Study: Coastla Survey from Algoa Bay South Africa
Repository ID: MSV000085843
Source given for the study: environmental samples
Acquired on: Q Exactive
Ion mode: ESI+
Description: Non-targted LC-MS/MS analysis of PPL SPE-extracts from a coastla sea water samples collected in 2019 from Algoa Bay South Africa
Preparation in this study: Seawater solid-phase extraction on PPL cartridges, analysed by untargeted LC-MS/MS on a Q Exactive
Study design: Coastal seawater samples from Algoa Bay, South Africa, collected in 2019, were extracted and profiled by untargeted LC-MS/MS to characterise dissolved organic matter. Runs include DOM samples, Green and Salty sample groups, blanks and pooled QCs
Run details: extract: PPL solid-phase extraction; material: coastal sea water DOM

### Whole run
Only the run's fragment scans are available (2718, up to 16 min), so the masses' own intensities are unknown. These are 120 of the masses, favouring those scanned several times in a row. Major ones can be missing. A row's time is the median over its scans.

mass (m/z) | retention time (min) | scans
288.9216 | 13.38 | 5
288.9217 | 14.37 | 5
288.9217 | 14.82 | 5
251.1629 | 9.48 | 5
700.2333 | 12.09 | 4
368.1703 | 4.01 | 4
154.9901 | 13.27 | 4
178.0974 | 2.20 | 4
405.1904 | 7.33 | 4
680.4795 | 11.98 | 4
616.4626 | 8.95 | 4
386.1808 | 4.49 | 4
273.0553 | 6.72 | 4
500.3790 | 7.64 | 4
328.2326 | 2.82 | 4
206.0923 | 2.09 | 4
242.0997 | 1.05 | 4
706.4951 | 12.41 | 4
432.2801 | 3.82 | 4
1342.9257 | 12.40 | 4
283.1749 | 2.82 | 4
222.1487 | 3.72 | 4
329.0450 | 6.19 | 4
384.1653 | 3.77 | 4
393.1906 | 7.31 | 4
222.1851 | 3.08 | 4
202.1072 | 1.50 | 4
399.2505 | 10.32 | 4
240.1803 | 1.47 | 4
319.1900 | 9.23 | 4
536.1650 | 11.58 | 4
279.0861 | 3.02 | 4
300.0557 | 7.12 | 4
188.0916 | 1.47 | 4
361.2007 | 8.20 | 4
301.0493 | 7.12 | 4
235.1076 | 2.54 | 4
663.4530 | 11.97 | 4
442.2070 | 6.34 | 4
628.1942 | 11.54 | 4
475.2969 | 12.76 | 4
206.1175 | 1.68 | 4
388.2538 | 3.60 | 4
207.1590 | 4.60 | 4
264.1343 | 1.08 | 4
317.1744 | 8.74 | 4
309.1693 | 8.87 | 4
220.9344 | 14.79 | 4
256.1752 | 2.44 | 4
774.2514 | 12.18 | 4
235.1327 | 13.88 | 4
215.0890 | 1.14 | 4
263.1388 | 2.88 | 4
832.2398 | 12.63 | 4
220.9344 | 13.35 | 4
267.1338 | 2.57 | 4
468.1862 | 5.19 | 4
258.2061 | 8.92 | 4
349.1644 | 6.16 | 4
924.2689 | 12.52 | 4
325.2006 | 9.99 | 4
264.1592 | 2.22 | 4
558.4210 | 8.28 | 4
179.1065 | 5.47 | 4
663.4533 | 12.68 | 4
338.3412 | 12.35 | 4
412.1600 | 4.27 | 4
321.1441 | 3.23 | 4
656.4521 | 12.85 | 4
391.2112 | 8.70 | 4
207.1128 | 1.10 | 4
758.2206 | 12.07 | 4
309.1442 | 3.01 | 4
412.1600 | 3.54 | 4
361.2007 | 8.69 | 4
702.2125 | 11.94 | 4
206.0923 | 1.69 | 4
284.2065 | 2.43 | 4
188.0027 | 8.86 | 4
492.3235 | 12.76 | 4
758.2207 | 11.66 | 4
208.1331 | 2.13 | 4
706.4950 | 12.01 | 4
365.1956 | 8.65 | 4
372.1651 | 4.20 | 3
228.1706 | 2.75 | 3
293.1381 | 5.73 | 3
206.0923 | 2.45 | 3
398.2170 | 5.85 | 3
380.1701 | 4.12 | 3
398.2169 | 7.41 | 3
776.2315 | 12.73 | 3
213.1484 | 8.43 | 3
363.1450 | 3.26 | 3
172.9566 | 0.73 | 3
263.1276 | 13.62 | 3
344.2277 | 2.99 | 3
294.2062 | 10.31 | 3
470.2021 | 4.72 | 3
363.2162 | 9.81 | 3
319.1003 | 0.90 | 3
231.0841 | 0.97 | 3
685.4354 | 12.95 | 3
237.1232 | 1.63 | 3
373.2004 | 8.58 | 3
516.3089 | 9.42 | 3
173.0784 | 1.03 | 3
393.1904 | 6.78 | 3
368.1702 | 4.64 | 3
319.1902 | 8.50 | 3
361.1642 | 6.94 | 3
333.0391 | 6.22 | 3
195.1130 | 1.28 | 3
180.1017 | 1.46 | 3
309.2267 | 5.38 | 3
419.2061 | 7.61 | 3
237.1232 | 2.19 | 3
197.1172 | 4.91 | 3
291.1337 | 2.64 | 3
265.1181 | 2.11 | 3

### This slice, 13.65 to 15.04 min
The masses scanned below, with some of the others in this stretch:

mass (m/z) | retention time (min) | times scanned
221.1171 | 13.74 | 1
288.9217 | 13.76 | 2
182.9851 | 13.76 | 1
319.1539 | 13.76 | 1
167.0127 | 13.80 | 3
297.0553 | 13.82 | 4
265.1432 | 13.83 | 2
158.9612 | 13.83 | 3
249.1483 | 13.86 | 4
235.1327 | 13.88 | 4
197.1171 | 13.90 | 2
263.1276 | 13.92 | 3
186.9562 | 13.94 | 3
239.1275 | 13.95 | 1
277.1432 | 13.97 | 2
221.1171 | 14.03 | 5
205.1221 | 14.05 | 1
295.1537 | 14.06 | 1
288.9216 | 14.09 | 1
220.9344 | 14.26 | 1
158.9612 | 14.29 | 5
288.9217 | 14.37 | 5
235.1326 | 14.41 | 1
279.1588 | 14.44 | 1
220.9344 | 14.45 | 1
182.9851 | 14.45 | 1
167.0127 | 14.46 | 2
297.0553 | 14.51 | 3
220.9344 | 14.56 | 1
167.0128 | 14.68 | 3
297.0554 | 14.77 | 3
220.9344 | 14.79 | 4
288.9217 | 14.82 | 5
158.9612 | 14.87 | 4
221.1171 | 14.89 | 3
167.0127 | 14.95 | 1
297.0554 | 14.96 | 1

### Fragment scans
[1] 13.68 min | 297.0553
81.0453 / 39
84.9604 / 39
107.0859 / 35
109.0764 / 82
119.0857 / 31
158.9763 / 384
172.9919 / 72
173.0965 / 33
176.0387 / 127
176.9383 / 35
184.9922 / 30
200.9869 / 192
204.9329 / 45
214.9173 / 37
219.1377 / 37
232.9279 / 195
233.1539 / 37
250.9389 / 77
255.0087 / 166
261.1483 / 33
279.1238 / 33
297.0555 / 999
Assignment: [M+H]+ of C14H14Cl2N2O; best candidate, uncertain: imazalil, C=CCOC(Cn1ccnc1)c1ccc(Cl)cc1Cl. Estimated probability 0.64. Likely class: Benzene and substituted derivatives.
Structure candidates for C14H14Cl2N2O [M+H]+, most likely first: imazalil, C=CCOC(Cn1ccnc1)c1ccc(Cl)cc1Cl, p=0.64; something else, p=0.36
Peaks: 81.0453: C4H5N2+; 84.9604: CH3Cl2+; 107.0859: C8H11+; 109.0764: C6H9N2+; 119.0857: C9H11+; 158.9763: C7H5Cl2+; 172.9919: C8H7Cl2+; 176.0387: C11H9Cl+•; 184.9922: C9H7Cl2+; 200.9869: C9H7Cl2O+ (loss of C5H8N2); 255.0087: C11H9Cl2N2O+ (loss of C3H6); 297.0555: C14H15Cl2N2O+ precursor

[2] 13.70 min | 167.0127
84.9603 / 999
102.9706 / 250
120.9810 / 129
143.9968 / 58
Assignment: Reads as inorganic or metal-containing ion. Estimated probability 0.80.

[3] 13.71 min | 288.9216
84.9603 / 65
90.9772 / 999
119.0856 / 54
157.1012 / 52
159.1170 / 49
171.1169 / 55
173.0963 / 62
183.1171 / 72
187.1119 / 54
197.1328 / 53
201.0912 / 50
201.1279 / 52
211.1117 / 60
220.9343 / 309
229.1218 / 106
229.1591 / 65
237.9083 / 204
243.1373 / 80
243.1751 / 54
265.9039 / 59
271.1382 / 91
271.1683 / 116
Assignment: Reads as inorganic or metal-containing ion. A better scan would help confirm this. Estimated probability 0.78.

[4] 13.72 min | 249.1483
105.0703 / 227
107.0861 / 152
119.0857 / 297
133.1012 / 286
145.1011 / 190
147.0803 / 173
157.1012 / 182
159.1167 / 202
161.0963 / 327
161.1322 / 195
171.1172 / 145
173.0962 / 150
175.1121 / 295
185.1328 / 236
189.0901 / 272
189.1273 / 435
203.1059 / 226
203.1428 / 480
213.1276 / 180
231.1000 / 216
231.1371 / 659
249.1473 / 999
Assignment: Ion C15H21O3+, likely [M+H]+ of C15H20O3; structure open. Estimated probability 0.81.
Peaks: 105.0703: C8H9+; 107.0861: C8H11+; 119.0857: C9H11+; 147.0803: C10H11O+; 157.1012: C12H13+ (loss of C3H8O3); 161.1322: C12H17+ (loss of C3H4O3); 171.1172: C13H15+ (loss of C2H6O3); 175.1121: C12H15O+ (loss of C3H6O2); 185.1328: C14H17+ (loss of CH2O2 + H2O); 189.1273: C13H17O+ (loss of C2H4O2); 203.1059: C13H15O2+ (loss of C2H6O); 203.1428: C14H19O+ (loss of CH2O2); 213.1276: C15H17O+ (loss of 2 H2O); 249.1473: C15H21O3+ precursor

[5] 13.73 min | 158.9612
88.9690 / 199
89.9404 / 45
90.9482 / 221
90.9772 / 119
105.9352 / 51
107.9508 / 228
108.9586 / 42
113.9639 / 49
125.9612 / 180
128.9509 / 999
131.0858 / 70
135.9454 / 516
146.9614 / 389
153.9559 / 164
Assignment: Reads as inorganic or metal-containing ion. Estimated probability 0.80.

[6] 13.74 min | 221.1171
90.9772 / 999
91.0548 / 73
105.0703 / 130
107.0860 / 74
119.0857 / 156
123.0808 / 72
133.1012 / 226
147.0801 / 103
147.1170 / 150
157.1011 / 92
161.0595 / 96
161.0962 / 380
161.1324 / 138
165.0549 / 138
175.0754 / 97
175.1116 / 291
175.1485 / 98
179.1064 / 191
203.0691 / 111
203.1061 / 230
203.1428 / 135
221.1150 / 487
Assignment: Composition C13H17O3+; not identified further. Estimated probability 1.00.
Peaks: 91.0548: C7H7+; 105.0703: C8H9+; 107.0860: C8H11+; 119.0857: C9H11+; 147.0801: C10H11O+ (loss of C3H6O2); 147.1170: C11H15+ (loss of C2H2O3); 157.1011: C12H13+ (loss of CH2O2 + H2O); 161.0595: C10H9O2+ (loss of C3H8O); 165.0549: C9H9O3+ (loss of C4H8); 175.0754: C11H11O2+ (loss of C2H6O); 175.1116: C12H15O+ (loss of CH2O2); 179.1064: C11H15O2+ (loss of C2H2O); 203.1061: C13H15O2+ (loss of H2O); 221.1150: C13H17O3+ precursor

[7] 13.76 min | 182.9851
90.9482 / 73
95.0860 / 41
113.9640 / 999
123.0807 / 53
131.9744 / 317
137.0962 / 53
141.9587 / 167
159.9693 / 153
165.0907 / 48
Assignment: Reads as inorganic or metal-containing ion. A better scan would help confirm this. Estimated probability 0.78.

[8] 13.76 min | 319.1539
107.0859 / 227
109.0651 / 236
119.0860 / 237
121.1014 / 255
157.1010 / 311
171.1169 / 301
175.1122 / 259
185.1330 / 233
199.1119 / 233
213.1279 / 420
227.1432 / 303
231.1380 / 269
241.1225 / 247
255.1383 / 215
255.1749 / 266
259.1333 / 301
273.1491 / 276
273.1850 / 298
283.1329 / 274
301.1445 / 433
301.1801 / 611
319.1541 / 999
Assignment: Composition C18H23O5+; not identified further. Estimated probability 1.00.
Peaks: 107.0859: C8H11+; 109.0651: C7H9O+; 119.0860: C9H11+; 157.1010: C12H13+; 171.1169: C13H15+; 175.1122: C12H15O+; 185.1330: C14H17+; 199.1119: C14H15O+; 213.1279: C15H17O+; 227.1432: C16H19O+ (loss of C2H4O4); 231.1380: C15H19O2+ (loss of C3H4O3); 241.1225: C16H17O2+ (loss of C2H6O3); 255.1383: C17H19O2+ (loss of CH2O2 + H2O); 259.1333: C16H19O3+ (loss of C2H4O2); 273.1491: C17H21O3+ (loss of CH2O2); 283.1329: C18H19O3+ (loss of 2 H2O); 301.1445: C18H21O4+ (loss of H2O); 319.1541: C18H23O5+ precursor

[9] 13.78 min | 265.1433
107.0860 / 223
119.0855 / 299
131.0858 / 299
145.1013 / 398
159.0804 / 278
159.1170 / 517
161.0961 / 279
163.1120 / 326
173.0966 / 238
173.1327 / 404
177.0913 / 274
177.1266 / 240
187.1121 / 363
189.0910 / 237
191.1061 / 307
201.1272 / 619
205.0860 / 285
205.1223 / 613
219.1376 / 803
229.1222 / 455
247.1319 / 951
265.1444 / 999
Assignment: Composition C15H21O4+; not identified further. Estimated probability 1.00.
Peaks: 107.0860: C8H11+; 119.0855: C9H11+; 131.0858: C10H11+; 159.0804: C11H11O+; 163.1120: C11H15O+; 173.1327: C13H17+ (loss of C2H4O4); 177.0913: C11H13O2+ (loss of C4H8O2); 177.1266: C12H17O+ (loss of C3H4O3); 187.1121: C13H15O+ (loss of C2H6O3); 189.0910: C12H13O2+ (loss of C3H8O2); 191.1061: C12H15O2+ (loss of C3H6O2); 201.1272: C14H17O+ (loss of CH2O2 + H2O); 205.0860: C12H13O3+ (loss of C3H8O); 205.1223: C13H17O2+ (loss of C2H4O2); 219.1376: C14H19O2+ (loss of CH2O2); 229.1222: C15H17O2+ (loss of 2 H2O); 265.1444: C15H21O4+ precursor

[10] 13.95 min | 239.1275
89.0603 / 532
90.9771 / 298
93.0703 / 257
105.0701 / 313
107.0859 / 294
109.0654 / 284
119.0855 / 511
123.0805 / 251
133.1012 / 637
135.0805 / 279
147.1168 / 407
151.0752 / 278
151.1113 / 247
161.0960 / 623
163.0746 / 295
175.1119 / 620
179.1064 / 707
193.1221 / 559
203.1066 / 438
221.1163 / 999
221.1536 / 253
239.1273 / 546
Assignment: Ion C13H19O4+, likely [M+H]+ of C13H18O4; structure open. Estimated probability 0.82.
Peaks: 89.0603: C4H9O2+; 93.0703: C7H9+; 105.0701: C8H9+; 107.0859: C8H11+; 109.0654: C7H9O+; 119.0855: C9H11+; 147.1168: C11H15+ (loss of C2H4O4); 151.0752: C9H11O2+ (loss of C4H8O2); 151.1113: C10H15O+ (loss of C3H4O3); 163.0746: C10H11O2+ (loss of C3H8O2); 175.1119: C12H15O+ (loss of CH2O2 + H2O); 179.1064: C11H15O2+ (loss of C2H4O2); 193.1221: C12H17O2+ (loss of CH2O2); 203.1066: C13H15O2+ (loss of 2 H2O); 239.1273: C13H19O4+ precursor

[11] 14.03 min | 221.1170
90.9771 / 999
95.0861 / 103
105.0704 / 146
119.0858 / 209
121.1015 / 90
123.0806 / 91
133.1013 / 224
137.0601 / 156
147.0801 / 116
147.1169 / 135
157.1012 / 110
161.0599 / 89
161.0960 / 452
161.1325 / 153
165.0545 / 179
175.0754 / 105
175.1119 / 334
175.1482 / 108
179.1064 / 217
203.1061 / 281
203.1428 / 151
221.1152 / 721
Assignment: Mass differences fit H2O to 203.1061, C2H2O to 179.1064, CH2O2 to 175.1119, C4H8 to 165.0545. Small ions: 161.1325 C12H17+, 157.1012 C12H13+, 147.1169 C11H15+, 147.0801 C10H11O+, 137.0601 C8H9O2+, 119.0858 C9H11+, 105.0704 C8H9+, 95.0861 C7H11+.

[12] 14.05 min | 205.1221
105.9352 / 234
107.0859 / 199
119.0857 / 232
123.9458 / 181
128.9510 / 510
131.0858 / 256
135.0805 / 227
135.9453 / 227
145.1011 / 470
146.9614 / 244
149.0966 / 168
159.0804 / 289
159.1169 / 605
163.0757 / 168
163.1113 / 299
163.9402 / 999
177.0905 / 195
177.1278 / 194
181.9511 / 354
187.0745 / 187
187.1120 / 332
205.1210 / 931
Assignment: Composition C13H17O2+; not identified further. A better scan would help confirm this. Estimated probability 0.98.
Peaks: 107.0859: C8H11+ (loss of C5H6O2); 119.0857: C9H11+ (loss of C4H6O2); 131.0858: C10H11+ (loss of C3H6O2); 159.0804: C11H11O+ (loss of C2H6O); 163.0757: C10H11O2+ (loss of C3H6); 163.1113: C11H15O+ (loss of C2H2O); 177.0905: C11H13O2+ (loss of C2H4); 177.1278: C12H17O+ (loss of CO); 187.1120: C13H15O+ (loss of H2O); 205.1210: C13H17O2+ precursor

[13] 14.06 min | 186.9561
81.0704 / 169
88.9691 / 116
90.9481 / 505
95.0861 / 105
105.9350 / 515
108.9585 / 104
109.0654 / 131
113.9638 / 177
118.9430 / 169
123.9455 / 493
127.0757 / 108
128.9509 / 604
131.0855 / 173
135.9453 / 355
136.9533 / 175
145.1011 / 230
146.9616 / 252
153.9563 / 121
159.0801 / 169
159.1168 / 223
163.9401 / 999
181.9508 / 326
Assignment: Reads as inorganic or metal-containing ion. Estimated probability 0.80.

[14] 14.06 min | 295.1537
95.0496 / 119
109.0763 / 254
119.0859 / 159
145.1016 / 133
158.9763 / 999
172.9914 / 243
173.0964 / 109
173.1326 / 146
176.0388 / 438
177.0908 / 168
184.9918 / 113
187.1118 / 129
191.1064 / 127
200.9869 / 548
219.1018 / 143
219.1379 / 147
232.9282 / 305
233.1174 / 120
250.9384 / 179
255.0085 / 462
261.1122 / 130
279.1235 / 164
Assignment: Reads as calcium adduct ion (CaC11H26N3O2Na+). Estimated probability 0.51.

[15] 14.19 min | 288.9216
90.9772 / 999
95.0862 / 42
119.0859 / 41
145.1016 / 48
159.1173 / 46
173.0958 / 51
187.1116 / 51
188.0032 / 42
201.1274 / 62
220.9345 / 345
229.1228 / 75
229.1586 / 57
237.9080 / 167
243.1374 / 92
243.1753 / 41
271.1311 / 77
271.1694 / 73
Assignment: Reads as inorganic or metal-containing ion. A better scan would help confirm this. Estimated probability 0.78.

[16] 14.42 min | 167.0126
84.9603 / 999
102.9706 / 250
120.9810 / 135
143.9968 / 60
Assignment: Reads as inorganic or metal-containing ion. Estimated probability 0.80.

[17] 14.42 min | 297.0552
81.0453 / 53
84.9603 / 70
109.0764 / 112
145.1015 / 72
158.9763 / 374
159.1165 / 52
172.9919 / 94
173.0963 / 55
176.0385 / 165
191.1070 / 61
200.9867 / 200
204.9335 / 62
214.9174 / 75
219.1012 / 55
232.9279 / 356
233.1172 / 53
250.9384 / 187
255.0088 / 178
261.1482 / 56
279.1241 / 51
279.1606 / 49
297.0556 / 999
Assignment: [M+H]+ of C14H14Cl2N2O; best candidate, uncertain: imazalil, C=CCOC(Cn1ccnc1)c1ccc(Cl)cc1Cl. Estimated probability 0.63.
Structure candidates for C14H14Cl2N2O [M+H]+, most likely first: imazalil, C=CCOC(Cn1ccnc1)c1ccc(Cl)cc1Cl, p=0.63; something else, p=0.37
Peaks: 81.0453: C4H5N2+; 84.9603: CH3Cl2+; 109.0764: C6H9N2+; 158.9763: C7H5Cl2+; 172.9919: C8H7Cl2+; 176.0385: C11H9Cl+•; 200.9867: C9H7Cl2O+ (loss of C5H8N2); 255.0088: C11H9Cl2N2O+ (loss of C3H6); 297.0556: C14H15Cl2N2O+ precursor

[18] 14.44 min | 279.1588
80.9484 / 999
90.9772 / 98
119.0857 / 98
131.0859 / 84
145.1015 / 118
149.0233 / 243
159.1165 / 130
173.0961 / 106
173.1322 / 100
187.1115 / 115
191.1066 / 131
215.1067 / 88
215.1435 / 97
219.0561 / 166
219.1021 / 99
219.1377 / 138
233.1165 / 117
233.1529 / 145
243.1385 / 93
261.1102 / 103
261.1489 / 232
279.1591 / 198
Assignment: Ion C16H23O4+, likely [M+H]+ of C16H22O4; structure open. Estimated probability 0.93.
Peaks: 119.0857: C9H11+; 131.0859: C10H11+; 149.0233: C8H5O3+; 173.1322: C13H17+; 187.1115: C13H15O+ (loss of C3H8O3); 191.1066: C12H15O2+ (loss of C4H8O2); 215.1067: C14H15O2+; 215.1435: C15H19O+ (loss of CH2O2 + H2O); 219.1021: C13H15O3+ (loss of C3H8O); 219.1377: C14H19O2+ (loss of C2H4O2); 233.1165: C14H17O3+ (loss of C2H6O); 233.1529: C15H21O2+ (loss of CH2O2); 243.1385: C16H19O2+ (loss of 2 H2O); 261.1489: C16H21O3+ (loss of H2O); 279.1591: C16H23O4+ precursor

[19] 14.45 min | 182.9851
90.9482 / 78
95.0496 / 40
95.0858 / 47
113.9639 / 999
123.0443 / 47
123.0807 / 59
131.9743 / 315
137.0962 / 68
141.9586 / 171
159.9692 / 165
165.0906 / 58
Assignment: Reads as inorganic or metal-containing ion. A better scan would help confirm this. Estimated probability 0.78.

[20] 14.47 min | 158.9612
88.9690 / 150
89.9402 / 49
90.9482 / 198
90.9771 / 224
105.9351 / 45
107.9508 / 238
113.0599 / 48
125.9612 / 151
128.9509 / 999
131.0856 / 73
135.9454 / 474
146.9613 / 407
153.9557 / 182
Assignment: Reads as inorganic or metal-containing ion. Estimated probability 0.80.

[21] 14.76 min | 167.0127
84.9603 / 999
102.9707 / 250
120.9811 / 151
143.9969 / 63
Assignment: Reads as inorganic or metal-containing ion. Estimated probability 0.80.

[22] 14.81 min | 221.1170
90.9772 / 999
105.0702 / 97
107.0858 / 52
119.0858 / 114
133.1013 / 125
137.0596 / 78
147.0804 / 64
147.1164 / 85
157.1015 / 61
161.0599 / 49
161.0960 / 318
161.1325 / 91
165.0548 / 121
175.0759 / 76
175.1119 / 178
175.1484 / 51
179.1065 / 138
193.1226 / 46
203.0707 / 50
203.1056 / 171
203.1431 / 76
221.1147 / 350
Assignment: Composition C13H17O3+; not identified further.

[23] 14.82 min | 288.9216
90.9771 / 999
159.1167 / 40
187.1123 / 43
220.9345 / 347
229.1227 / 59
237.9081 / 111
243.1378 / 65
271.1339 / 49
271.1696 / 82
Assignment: Reads as inorganic or metal-containing ion. A better scan would help confirm this. Estimated probability 0.78.

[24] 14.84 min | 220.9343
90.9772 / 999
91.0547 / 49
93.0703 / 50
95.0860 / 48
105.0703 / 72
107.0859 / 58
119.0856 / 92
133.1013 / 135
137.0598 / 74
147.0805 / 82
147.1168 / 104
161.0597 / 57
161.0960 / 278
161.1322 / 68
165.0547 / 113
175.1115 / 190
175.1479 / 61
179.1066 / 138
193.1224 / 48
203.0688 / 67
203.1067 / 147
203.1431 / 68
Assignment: Unknown.

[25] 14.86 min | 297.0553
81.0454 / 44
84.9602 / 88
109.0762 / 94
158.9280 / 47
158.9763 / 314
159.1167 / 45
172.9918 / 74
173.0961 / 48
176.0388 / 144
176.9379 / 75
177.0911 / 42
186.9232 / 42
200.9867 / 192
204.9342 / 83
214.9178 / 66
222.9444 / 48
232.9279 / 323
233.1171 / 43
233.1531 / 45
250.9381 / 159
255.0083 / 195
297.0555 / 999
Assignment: [M+H]+ of C14H14Cl2N2O; best candidate, uncertain: imazalil, C=CCOC(Cn1ccnc1)c1ccc(Cl)cc1Cl. Estimated probability 0.63.
Structure candidates for C14H14Cl2N2O [M+H]+, most likely first: imazalil, C=CCOC(Cn1ccnc1)c1ccc(Cl)cc1Cl, p=0.63; something else, p=0.37
Peaks: 81.0454: C4H5N2+; 84.9602: CH3Cl2+; 109.0762: C6H9N2+; 158.9763: C7H5Cl2+; 172.9918: C8H7Cl2+; 176.0388: C11H9Cl+•; 200.9867: C9H7Cl2O+ (loss of C5H8N2); 255.0083: C11H9Cl2N2O+ (loss of C3H6); 297.0555: C14H15Cl2N2O+ precursor

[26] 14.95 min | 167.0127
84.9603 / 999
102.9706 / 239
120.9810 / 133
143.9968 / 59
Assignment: Reads as inorganic or metal-containing ion. Estimated probability 0.80.

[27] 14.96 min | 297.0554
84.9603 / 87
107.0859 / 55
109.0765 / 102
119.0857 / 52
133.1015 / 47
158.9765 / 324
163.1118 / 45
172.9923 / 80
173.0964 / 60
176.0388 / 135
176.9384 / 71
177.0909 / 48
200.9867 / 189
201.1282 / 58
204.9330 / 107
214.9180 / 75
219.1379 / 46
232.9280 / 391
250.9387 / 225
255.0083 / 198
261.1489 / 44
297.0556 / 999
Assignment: [M+H]+ of C14H14Cl2N2O; best candidate, uncertain: imazalil, C=CCOC(Cn1ccnc1)c1ccc(Cl)cc1Cl. Estimated probability 0.63.
Structure candidates for C14H14Cl2N2O [M+H]+, most likely first: imazalil, C=CCOC(Cn1ccnc1)c1ccc(Cl)cc1Cl, p=0.63; something else, p=0.37
Peaks: 84.9603: CH3Cl2+; 107.0859: C8H11+; 109.0765: C6H9N2+; 119.0857: C9H11+; 158.9765: C7H5Cl2+; 163.1118: C11H15O+; 172.9923: C8H7Cl2+; 176.0388: C11H9Cl+•; 200.9867: C9H7Cl2O+ (loss of C5H8N2); 255.0083: C11H9Cl2N2O+ (loss of C3H6); 297.0556: C14H15Cl2N2O+ precursor

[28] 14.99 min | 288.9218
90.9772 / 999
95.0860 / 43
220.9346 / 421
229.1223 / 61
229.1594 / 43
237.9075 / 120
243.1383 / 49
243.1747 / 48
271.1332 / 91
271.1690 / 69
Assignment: Reads as inorganic or metal-containing ion. A better scan would help confirm this. Estimated probability 0.78.

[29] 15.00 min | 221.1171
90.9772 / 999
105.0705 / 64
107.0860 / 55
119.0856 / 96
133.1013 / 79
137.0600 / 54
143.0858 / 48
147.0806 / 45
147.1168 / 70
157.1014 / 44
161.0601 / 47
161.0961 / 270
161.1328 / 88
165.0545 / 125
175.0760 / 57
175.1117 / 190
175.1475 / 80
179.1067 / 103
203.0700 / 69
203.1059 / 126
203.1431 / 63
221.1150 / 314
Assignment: Composition C13H17O3+; not identified further.

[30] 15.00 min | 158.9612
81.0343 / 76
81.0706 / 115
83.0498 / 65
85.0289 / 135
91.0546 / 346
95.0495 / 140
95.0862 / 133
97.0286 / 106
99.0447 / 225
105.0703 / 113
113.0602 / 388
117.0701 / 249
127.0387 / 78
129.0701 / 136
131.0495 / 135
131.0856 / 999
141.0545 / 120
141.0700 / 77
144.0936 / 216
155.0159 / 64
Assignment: Reads as inorganic or metal-containing ion. A better scan would help confirm this. Estimated probability 0.78.

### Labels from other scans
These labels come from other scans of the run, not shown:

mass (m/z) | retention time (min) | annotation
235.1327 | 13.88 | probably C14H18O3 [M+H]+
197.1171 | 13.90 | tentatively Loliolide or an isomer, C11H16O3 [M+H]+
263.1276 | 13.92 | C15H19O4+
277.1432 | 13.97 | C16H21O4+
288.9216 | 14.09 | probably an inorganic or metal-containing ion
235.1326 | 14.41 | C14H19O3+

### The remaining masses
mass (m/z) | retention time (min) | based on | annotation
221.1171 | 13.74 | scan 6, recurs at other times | C13H17O3+ (perhaps background, or a peak's tail)
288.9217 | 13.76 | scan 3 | probably an inorganic or metal-containing ion
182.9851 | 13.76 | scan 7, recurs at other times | probably an inorganic or metal-containing ion (perhaps background, or a peak's tail)
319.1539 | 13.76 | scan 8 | C18H23O5+
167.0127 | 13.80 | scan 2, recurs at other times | probably an inorganic or metal-containing ion (perhaps background, or a peak's tail)
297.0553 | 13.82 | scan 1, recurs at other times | tentatively imazalil, C14H14Cl2N2O [M+H]+ (perhaps background, or a peak's tail)
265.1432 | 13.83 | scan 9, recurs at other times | C15H21O4+ (perhaps background, or a peak's tail)
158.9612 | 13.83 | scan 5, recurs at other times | probably an inorganic or metal-containing ion (perhaps background, or a peak's tail)
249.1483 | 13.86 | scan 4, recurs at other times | probably C15H20O3 [M+H]+ (perhaps background, or a peak's tail)
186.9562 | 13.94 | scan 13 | probably an inorganic or metal-containing ion
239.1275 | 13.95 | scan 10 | probably C13H18O4 [M+H]+
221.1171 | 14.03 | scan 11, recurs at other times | unlabelled (perhaps background, or a peak's tail)
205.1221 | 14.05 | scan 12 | probably C13H17O2+
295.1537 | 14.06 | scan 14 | probably a calcium adduct ion
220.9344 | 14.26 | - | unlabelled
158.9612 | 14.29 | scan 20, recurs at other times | probably an inorganic or metal-containing ion (perhaps background, or a peak's tail)
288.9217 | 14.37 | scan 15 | probably an inorganic or metal-containing ion
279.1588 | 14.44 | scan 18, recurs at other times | probably C16H22O4 [M+H]+ (perhaps background, or a peak's tail)
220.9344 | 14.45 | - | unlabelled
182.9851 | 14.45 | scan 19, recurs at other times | probably an inorganic or metal-containing ion (perhaps background, or a peak's tail)
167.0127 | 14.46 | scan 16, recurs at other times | probably an inorganic or metal-containing ion (perhaps background, or a peak's tail)
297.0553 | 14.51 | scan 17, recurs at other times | tentatively imazalil, C14H14Cl2N2O [M+H]+ (perhaps background, or a peak's tail)
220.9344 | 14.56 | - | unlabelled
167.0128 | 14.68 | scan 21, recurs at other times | probably an inorganic or metal-containing ion (perhaps background, or a peak's tail)
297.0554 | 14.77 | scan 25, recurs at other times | tentatively imazalil, C14H14Cl2N2O [M+H]+ (perhaps background, or a peak's tail)
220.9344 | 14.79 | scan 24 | unlabelled
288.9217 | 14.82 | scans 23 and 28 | probably an inorganic or metal-containing ion
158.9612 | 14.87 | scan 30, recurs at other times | probably an inorganic or metal-containing ion (perhaps background, or a peak's tail)
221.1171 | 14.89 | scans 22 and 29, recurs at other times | probably C13H17O3+ (perhaps background, or a peak's tail)
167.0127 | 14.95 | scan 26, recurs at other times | probably an inorganic or metal-containing ion (perhaps background, or a peak's tail)
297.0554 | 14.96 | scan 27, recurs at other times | tentatively imazalil, C14H14Cl2N2O [M+H]+ (perhaps background, or a peak's tail)